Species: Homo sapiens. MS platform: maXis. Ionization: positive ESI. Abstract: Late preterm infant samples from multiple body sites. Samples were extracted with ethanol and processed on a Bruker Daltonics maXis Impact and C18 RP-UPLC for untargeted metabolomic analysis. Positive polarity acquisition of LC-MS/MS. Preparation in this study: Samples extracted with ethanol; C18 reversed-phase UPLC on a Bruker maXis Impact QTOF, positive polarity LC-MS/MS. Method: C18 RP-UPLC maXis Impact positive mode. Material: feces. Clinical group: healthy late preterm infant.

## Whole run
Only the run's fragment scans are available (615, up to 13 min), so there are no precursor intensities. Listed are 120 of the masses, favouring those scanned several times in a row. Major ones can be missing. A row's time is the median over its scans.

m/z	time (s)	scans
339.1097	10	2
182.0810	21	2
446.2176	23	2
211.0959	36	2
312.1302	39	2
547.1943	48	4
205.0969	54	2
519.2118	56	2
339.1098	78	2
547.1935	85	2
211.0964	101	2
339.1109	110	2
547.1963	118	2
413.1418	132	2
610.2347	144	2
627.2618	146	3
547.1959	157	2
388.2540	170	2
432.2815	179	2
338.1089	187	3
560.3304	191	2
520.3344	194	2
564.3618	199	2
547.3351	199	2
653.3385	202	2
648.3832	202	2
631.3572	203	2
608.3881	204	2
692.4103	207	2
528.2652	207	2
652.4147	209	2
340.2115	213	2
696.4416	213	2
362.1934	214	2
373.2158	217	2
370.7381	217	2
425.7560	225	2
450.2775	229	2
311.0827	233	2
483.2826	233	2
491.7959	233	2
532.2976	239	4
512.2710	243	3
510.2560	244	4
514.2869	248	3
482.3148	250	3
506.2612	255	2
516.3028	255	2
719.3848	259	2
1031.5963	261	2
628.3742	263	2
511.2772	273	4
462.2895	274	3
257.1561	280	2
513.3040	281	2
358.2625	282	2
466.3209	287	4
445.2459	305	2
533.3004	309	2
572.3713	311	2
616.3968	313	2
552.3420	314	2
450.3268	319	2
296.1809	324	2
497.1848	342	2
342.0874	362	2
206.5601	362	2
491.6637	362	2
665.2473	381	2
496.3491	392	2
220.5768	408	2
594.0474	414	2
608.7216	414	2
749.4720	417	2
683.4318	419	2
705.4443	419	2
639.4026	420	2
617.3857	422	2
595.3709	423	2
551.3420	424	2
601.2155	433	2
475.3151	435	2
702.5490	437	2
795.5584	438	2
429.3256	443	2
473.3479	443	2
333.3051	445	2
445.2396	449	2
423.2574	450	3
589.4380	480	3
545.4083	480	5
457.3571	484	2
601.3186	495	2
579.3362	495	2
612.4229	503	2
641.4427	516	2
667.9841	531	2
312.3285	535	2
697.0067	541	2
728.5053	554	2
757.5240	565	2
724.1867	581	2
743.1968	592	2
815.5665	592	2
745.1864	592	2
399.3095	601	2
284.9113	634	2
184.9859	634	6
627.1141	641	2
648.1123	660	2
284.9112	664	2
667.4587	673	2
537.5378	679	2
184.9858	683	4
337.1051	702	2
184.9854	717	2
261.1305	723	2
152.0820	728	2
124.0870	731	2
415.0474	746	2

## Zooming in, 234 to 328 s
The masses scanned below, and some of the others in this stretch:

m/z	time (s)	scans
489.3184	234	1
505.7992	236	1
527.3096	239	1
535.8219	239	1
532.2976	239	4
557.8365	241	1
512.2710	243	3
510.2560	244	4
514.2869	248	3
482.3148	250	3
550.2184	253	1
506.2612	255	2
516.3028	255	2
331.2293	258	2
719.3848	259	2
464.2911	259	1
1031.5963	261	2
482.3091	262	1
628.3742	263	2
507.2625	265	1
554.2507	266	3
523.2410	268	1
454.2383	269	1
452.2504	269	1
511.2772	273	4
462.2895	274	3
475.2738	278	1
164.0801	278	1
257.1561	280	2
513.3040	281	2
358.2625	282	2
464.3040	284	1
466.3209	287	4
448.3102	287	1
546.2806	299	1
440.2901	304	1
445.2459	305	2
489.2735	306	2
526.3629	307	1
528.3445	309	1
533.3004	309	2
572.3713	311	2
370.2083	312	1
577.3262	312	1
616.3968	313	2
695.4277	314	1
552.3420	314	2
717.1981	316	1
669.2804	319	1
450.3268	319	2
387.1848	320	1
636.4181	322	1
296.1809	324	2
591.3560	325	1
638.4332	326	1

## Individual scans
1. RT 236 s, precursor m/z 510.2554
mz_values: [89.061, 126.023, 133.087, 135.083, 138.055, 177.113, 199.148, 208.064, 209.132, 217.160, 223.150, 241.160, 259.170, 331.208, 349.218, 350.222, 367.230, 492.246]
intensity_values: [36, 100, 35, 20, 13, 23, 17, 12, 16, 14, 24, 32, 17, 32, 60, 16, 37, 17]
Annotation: [M+H]+ of C26H39NO7S; a weak lead is Taurodehydrocholic acid, CC(CCC(=O)NCCS(=O)(=O)O)C1CCC2C3C(=O)CC4CC(=O)CCC4(C)C3CC(=O)C12C or something close to it.
Assigned peaks:
- m/z 126.023 C2H8NO3S+
- m/z 138.055 C7H8NO2+
- m/z 199.148 C15H19+
- m/z 208.064 C7H14NO4S+
- m/z 209.132 C16H17+
- m/z 217.160 C15H21O+
- m/z 259.170 C17H23O2+
- m/z 492.246 C26H38NO6S+ (H2O lost)

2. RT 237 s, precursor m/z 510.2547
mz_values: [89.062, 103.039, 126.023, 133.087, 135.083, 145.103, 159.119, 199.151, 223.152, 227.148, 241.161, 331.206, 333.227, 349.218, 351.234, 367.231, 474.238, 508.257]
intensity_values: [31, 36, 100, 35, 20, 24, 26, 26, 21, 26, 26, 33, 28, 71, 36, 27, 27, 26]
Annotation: Tentative composition C26H40NO7S+.
Assigned peaks:
- m/z 103.039 C4H7O3+
- m/z 126.023 C2H8NO3S+
- m/z 135.083 C6H15OS+
- m/z 145.103 C11H13+
- m/z 223.152 C14H23S+
- m/z 227.148 C13H23OS+
- m/z 474.238 C26H36NO5S+ (2 H2O lost)

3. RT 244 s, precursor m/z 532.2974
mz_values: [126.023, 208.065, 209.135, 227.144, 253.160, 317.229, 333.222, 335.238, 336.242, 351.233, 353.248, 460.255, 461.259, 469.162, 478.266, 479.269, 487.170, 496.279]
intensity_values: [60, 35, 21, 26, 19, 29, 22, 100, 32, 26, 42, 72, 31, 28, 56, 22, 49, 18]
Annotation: Tentative composition C26H46NO8S+.
Assigned peaks:
- m/z 126.023 C2H8NO3S+
- m/z 208.065 C7H14NO4S+
- m/z 227.144 C16H19O+
- m/z 460.255 C26H38NO4S+
- m/z 478.266 C26H40NO5S+ (3 H2O lost)
- m/z 496.279 C26H42NO6S+ (2 H2O lost)

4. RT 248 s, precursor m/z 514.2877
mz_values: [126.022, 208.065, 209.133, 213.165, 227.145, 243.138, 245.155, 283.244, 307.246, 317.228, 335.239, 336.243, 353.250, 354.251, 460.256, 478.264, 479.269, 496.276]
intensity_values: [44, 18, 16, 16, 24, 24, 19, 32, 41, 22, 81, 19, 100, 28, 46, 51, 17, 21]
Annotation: [M+H]+ of C26H43NO7S; best candidate, uncertain: 7-oxo-taurodeoxycholate, CC(CCC(=O)NCCS(=O)(=O)O)C1CCC2C3C(=O)CC4CC(O)CCC4(C)C3CC(O)C12C. Class: Steroids and steroid derivatives.
Possible structures for C26H43NO7S [M+H]+ (probability):
- 7-oxo-taurodeoxycholate, CC(CCC(=O)NCCS(=O)(=O)O)C1CCC2C3C(=O)CC4CC(O)CCC4(C)C3CC(O)C12C: 67%
- something else: 33%
Assigned peaks:
- m/z 126.022 C2H8NO3S+
- m/z 208.065 C7H14NO4S+
- m/z 209.133 C16H17+
- m/z 213.165 C16H21+
- m/z 243.138 C16H19O2+
- m/z 245.155 C16H21O2+
- m/z 460.256 C26H38NO4S+ (3 H2O lost)
- m/z 478.264 C26H40NO5S+ (2 H2O lost)
- m/z 496.276 C26H42NO6S+ (H2O lost)

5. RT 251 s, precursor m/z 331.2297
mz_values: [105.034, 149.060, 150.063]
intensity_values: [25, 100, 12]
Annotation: [M+H]+ of C21H30O3; a weak lead is hydroxyprogesterone, CC(=O)C1(O)CCC2C3CCC4=CC(=O)CCC4(C)C3CCC21C or something close to it. Class: Steroids and steroid derivatives. A better scan would help confirm this.
Possible structures for C21H30O3 [M+H]+ (probability):
- hydroxyprogesterone, CC(=O)C1(O)CCC2C3CCC4=CC(=O)CCC4(C)C3CCC21C: 27%
- 16alpha-hydroxyprogesterone, CC(=O)C1C(O)CC2C3CCC4=CC(=O)CCC4(C)C3CCC21C: 20%
- CC(=O)C1CCC2(O)C3CCC4=CC(=O)CCC4(C)C3CCC12C: 5%
- 15beta-Hydroxyprogesterone, CC(=O)C1CC(O)C2C3CCC4=CC(=O)CCC4(C)C3CCC12C: 4%
- 12b-hydroxy-pregn-4-en-3,20-dione, CC(=O)C1CCC2C3CCC4=CC(=O)CCC4(C)C3CC(O)C12C: 4%
- something else: 40%
Assigned peaks:
- m/z 105.034 C7H5O+
- m/z 149.060 C9H9O2+

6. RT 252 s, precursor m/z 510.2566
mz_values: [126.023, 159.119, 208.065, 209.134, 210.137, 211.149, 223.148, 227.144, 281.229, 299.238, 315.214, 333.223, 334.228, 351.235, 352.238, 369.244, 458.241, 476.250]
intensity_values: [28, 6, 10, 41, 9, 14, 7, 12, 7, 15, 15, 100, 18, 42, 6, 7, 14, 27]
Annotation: Formula candidates: C26H40NO7S+ 0.31.

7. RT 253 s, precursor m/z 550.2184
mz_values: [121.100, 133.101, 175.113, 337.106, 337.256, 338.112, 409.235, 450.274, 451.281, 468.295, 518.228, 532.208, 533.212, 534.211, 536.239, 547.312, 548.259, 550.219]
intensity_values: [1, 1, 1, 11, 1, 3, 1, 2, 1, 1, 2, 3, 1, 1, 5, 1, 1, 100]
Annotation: Losses from the precursor: H2O to 532.208.

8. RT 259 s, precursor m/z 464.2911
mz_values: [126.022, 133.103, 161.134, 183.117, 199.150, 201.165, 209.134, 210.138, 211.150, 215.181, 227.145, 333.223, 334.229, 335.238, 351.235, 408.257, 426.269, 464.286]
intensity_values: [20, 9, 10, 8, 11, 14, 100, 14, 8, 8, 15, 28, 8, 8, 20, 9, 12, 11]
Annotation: Formula candidates: C28H38N3O3+ 0.15.

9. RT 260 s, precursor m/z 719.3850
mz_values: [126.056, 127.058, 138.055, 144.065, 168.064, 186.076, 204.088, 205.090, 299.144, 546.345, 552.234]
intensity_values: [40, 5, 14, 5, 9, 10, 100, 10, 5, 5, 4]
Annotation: Tentative composition C34H59N2O12S+.
Assigned peaks:
- m/z 126.056 C6H8NO2+
- m/z 138.055 C7H8NO2+
- m/z 144.065 C6H10NO3+
- m/z 186.076 C8H12NO4+
- m/z 204.088 C8H14NO5+

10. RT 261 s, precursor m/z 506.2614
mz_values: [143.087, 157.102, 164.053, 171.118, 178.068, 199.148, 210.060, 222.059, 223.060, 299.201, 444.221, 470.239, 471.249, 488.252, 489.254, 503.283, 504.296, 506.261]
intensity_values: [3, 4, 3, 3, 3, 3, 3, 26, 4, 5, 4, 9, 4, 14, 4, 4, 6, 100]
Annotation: Formula candidates: C27H40NO6S+ 0.31. Losses from the precursor: H2O to 488.252, 2 H2O to 470.239.

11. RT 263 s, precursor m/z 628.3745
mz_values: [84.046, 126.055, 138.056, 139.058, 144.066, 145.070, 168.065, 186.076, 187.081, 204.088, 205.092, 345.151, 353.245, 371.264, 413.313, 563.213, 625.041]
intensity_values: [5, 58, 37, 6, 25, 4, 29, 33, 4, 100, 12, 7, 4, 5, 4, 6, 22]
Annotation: C32H54NO11+; most likely C32H53NO11 as [M+H]+. No structure assigned. A better scan would help confirm this.
Assigned peaks:
- m/z 84.046 C4H6NO+
- m/z 126.055 C6H8NO2+
- m/z 138.056 C7H8NO2+
- m/z 144.066 C6H10NO3+
- m/z 168.065 C8H10NO3+
- m/z 186.076 C8H12NO4+
- m/z 204.088 C8H14NO5+
- m/z 345.151 C23H21O3+
- m/z 371.264 C24H35O3+

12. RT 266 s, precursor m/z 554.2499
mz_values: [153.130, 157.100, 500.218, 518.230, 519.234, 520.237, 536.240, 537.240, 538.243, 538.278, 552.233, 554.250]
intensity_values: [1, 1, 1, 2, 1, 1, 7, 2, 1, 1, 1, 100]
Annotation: Formula candidates: C23H40NO14+ 0.63. If right, neutral C23H39NO14, [M+H]+. Under C23H40NO14+: assigned product ions: 536.240 C23H38NO13+, 518.230 C23H36NO12+, 500.218 C23H34NO11+, 157.100 C12H13+, 153.130 C10H17O+. Losses from the precursor: H2O to 536.240, 2 H2O to 518.230, 3 H2O to 500.218.

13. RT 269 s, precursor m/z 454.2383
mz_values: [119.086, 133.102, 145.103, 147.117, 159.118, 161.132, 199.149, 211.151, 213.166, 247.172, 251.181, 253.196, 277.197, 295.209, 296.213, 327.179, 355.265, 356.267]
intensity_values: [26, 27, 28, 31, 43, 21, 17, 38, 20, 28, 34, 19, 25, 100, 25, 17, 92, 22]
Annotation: Formula candidates: C22H36N3O5S+ 0.09.

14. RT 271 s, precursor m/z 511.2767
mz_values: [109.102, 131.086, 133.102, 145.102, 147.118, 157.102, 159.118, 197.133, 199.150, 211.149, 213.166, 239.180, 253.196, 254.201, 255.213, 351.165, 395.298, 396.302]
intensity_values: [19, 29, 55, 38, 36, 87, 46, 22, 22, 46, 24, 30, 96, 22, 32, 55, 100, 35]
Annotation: C27H43O7S+; most likely C27H42O7S as [M+H]+. No structure assigned. Class: Steroids and steroid derivatives.
Assigned peaks:
- m/z 109.102 C8H13+
- m/z 131.086 C10H11+
- m/z 133.102 C10H13+
- m/z 145.102 C11H13+
- m/z 147.118 C11H15+
- m/z 157.102 C12H13+
- m/z 159.118 C12H15+
- m/z 197.133 C15H17+
- m/z 211.149 C16H19+
- m/z 239.180 C18H23+
- m/z 253.196 C19H25+
- m/z 351.165 C19H27O4S+
- m/z 395.298 C24H43O2S+

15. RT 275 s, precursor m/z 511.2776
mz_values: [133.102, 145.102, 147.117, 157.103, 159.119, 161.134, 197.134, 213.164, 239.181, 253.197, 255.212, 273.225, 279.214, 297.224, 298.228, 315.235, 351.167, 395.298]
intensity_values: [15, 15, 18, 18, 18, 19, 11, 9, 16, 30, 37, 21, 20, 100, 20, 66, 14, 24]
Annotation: Tentative composition C27H43O7S+. A better scan would help confirm this.
Assigned peaks:
- m/z 133.102 C10H13+
- m/z 145.102 C11H13+
- m/z 147.117 C11H15+
- m/z 157.103 C12H13+
- m/z 159.119 C12H15+
- m/z 161.134 C12H17+
- m/z 213.164 C16H21+
- m/z 351.167 C19H27O4S+
- m/z 395.298 C24H43O2S+

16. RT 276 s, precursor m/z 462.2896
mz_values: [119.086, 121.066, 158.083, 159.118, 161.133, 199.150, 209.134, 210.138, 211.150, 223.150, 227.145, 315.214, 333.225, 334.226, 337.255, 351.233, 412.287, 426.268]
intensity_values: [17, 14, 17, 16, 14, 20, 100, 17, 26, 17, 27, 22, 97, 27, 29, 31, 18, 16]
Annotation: C26H40NO6+; most likely C26H39NO6 as [M+H]+. No structure assigned. Class: Steroids and steroid derivatives.
Possible structures for C26H39NO6 [M+H]+ (probability):
- CC(CCC(=O)NCC(=O)O)C1CCC2C3C(O)CC4CC(=O)C=CC4(C)C3CC(O)C12C (in silico): 10%
- something else: 90%
Assigned peaks:
- m/z 119.086 C9H11+
- m/z 121.066 C8H9O+
- m/z 158.083 C7H12NO3+
- m/z 159.118 C12H15+
- m/z 161.133 C12H17+
- m/z 199.150 C15H19+
- m/z 209.134 C16H17+
- m/z 211.150 C16H19+
- m/z 223.150 C17H19+
- m/z 227.145 C16H19O+
- m/z 315.214 C24H27+
- m/z 337.255 C24H33O+
- m/z 351.233 C24H31O2+
- m/z 426.268 C26H36NO4+ (2 H2O lost)

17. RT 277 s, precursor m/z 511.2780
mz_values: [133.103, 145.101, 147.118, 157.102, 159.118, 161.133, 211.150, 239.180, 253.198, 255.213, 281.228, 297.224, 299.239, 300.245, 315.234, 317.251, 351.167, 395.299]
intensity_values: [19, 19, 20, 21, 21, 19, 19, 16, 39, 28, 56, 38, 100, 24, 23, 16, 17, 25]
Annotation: Tentative composition C27H43O7S+. A better scan would help confirm this.
Assigned peaks:
- m/z 145.101 C11H13+
- m/z 147.118 C11H15+
- m/z 157.102 C12H13+
- m/z 159.118 C12H15+
- m/z 161.133 C12H17+
- m/z 239.180 C18H23+
- m/z 351.167 C19H27O4S+
- m/z 395.299 C24H43O2S+

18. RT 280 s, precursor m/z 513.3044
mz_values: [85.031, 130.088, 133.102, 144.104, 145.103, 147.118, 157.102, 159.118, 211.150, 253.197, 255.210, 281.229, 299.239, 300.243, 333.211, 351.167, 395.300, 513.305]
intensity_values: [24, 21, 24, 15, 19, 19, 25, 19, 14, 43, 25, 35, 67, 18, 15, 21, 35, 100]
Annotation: Formula candidates: C22H45N2O11+ 0.13. By mass alone: 85.031 C4H5O2+.

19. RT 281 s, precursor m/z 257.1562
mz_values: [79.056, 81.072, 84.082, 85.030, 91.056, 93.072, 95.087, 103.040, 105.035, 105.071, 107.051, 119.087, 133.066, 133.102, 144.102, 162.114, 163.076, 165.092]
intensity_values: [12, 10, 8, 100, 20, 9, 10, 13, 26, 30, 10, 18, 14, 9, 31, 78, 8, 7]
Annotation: Composition C17H21O2+; not identified further. A better scan would help confirm this.
Assigned peaks:
- m/z 79.056 C6H7+
- m/z 81.072 C6H9+
- m/z 85.030 C4H5O2+
- m/z 91.056 C7H7+
- m/z 93.072 C7H9+
- m/z 95.087 C7H11+
- m/z 105.035 C7H5O+
- m/z 105.071 C8H9+
- m/z 107.051 C7H7O+
- m/z 119.087 C9H11+
- m/z 133.066 C9H9O+
- m/z 133.102 C10H13+
- m/z 163.076 C10H11O2+ (C7H10 lost)
- m/z 165.092 C10H13O2+ (C7H8 lost)

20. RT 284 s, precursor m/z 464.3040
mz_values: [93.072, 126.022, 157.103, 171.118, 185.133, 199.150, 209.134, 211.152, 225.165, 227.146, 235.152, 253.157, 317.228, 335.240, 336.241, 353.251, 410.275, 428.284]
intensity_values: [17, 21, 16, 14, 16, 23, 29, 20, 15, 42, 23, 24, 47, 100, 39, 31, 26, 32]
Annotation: C26H42NO6+; most likely C26H41NO6 as [M+H]+. No structure assigned. Class: Steroids and steroid derivatives.
Possible structures for C26H41NO6 [M+H]+ (probability):
- 7-oxo-glycodeoxycholate, CC(CCC(=O)NCC(=O)O)C1CCC2C3C(=O)CC4CC(O)CCC4(C)C3CC(O)C12C: 49%
- something else: 51%
Assigned peaks:
- m/z 93.072 C7H9+
- m/z 157.103 C12H13+
- m/z 171.118 C13H15+
- m/z 185.133 C14H17+
- m/z 199.150 C15H19+
- m/z 209.134 C16H17+
- m/z 225.165 C17H21+
- m/z 227.146 C16H19O+
- m/z 235.152 C11H23O5+
- m/z 253.157 C18H21O+
- m/z 317.228 C24H29+
- m/z 353.251 C24H33O2+
- m/z 428.284 C26H38NO4+ (2 H2O lost)

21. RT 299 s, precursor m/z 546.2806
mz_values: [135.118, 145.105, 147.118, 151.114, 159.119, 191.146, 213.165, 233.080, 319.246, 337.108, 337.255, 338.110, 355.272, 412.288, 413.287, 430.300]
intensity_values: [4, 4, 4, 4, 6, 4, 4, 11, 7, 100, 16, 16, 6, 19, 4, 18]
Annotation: Tentative composition C26H44NO9S+. Much of the strong signal is not assigned to this ion.

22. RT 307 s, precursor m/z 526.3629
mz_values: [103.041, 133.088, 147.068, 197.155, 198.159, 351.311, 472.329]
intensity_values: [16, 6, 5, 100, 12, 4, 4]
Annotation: Tentative composition C29H52NO5S+. Class: Steroids and steroid derivatives. A better scan would help confirm this.
Assigned peaks:
- m/z 103.041 C4H7O3+
- m/z 197.155 C12H21O2+
- m/z 351.311 C23H43S+
- m/z 472.329 C29H46NO2S+ (3 H2O lost)

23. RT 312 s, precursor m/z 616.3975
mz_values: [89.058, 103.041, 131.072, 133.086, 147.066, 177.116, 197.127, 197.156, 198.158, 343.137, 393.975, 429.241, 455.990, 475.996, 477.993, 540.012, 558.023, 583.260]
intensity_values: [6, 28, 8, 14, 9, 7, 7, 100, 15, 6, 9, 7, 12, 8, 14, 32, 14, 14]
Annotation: C28H58NO13+; most likely C28H54O13 as [M+NH4]+. No structure assigned. A better scan would help confirm this.
Assigned peaks:
- m/z 89.058 C4H9O2+
- m/z 103.041 C4H7O3+
- m/z 131.072 C6H11O3+
- m/z 133.086 C6H13O3+
- m/z 147.066 C6H11O4+
- m/z 197.156 C12H21O2+

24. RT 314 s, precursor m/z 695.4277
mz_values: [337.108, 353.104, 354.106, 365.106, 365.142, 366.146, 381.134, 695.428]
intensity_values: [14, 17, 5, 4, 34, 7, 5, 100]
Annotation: Tentative composition C32H64NaO14+. This ion alone may not settle the call.

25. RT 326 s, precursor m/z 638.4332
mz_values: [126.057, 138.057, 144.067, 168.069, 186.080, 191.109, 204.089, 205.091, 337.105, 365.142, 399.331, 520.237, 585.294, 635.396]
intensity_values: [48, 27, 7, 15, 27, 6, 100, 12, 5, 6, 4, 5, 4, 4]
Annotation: C35H60NO9+; most likely C35H59NO9 as [M+H]+. No structure assigned.
Possible structures for C35H59NO9 [M+H]+ (probability):
- CC(=O)NC1C(OC2CC3CC(O)CCC3(C)C3CCC4(C)C(C(C)CCCC(C)C(=O)O)CCC4C23)OC(CO)C(O)C1O (in silico): 9%
- CC(=O)NC1C(OC2CCC3(C)C(C2)CC(O)C2C3CCC3(C)C(C(C)CCCC(C)C(=O)O)CCC23)OC(CO)C(O)C1O (in silico): 3%
- something else: 88%
Assigned peaks:
- m/z 126.057 C6H8NO2+
- m/z 144.067 C6H10NO3+
- m/z 191.109 C12H15O2+
- m/z 204.089 C8H14NO5+
- m/z 399.331 C27H43O2+

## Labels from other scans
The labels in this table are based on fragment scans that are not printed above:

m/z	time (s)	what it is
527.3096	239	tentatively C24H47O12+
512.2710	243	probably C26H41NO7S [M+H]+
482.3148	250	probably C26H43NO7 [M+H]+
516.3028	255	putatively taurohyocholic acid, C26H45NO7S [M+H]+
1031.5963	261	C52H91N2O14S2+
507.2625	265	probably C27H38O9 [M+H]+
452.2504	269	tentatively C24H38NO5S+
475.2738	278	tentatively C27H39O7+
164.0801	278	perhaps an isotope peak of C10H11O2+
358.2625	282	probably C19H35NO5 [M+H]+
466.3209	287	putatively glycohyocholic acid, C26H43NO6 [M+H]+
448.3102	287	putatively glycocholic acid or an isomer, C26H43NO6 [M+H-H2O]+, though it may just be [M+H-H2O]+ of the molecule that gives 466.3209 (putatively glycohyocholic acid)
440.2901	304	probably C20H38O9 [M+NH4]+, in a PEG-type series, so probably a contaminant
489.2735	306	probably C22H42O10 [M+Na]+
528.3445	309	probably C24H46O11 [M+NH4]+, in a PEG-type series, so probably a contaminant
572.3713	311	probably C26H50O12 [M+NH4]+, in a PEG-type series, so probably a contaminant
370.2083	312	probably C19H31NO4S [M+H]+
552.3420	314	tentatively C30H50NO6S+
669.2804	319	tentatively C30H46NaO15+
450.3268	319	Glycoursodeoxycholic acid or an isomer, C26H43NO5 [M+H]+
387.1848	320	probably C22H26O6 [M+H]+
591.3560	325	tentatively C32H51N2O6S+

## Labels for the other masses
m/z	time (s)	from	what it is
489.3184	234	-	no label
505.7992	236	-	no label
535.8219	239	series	likely an ethoxylated polymer, in a series with steps of C2H4O
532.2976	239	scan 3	tentatively C26H46NO8S+
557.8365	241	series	likely an ethoxylated polymer, in a series with steps of C2H4O
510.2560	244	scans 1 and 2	tentatively Taurodehydrocholic acid or an isomer, C26H39NO7S [M+H]+
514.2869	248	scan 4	tentatively 7-oxo-taurodeoxycholate, C26H43NO7S [M+H]+
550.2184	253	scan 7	no label
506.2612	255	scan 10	no label
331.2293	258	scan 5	tentatively hydroxyprogesterone or an isomer, C21H30O3 [M+H]+
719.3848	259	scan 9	tentatively C34H59N2O12S+
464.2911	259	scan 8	no label
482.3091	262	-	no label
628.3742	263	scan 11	probably C32H53NO11 [M+H]+
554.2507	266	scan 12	no label
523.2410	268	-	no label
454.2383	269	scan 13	no label
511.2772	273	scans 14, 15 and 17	probably C27H42O7S [M+H]+
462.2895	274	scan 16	probably C26H39NO6 [M+H]+
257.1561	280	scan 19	probably C17H21O2+
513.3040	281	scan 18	no label
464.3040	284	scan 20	probably C26H41NO6 [M+H]+
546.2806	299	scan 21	tentatively C26H44NO9S+ (the spectrum may be mixed)
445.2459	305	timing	probably [M+Na]+ of the molecule that gives 440.2901 (C20H38O9), in a PEG-type series, so probably a contaminant
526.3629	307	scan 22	tentatively C29H52NO5S+
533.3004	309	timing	probably [M+Na]+ of the molecule that gives 528.3445 (C24H46O11), in a PEG-type series, so probably a contaminant
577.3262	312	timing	probably [M+Na]+ of the molecule that gives 572.3713 (C26H50O12), in a PEG-type series, so probably a contaminant
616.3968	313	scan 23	probably C28H54O13 [M+NH4]+, in a PEG-type series, so probably a contaminant
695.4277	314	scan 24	tentatively C32H64NaO14+
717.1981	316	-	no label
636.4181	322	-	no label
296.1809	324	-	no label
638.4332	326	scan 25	probably C35H59NO9 [M+H]+

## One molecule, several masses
- At 304 s, 2 masses probably come from one molecule, C20H38O9, in a PEG-type series, so probably a contaminant: 440.2901 [M+NH4]+ and 445.2459 [M+Na]+.
- At 309 s, 2 masses probably come from one molecule, C24H46O11, in a PEG-type series, so probably a contaminant: 528.3445 [M+NH4]+ and 533.3004 [M+Na]+.
- At 311 s, 2 masses probably come from one molecule, C26H50O12, in a PEG-type series, so probably a contaminant: 572.3713 [M+NH4]+ and 577.3262 [M+Na]+.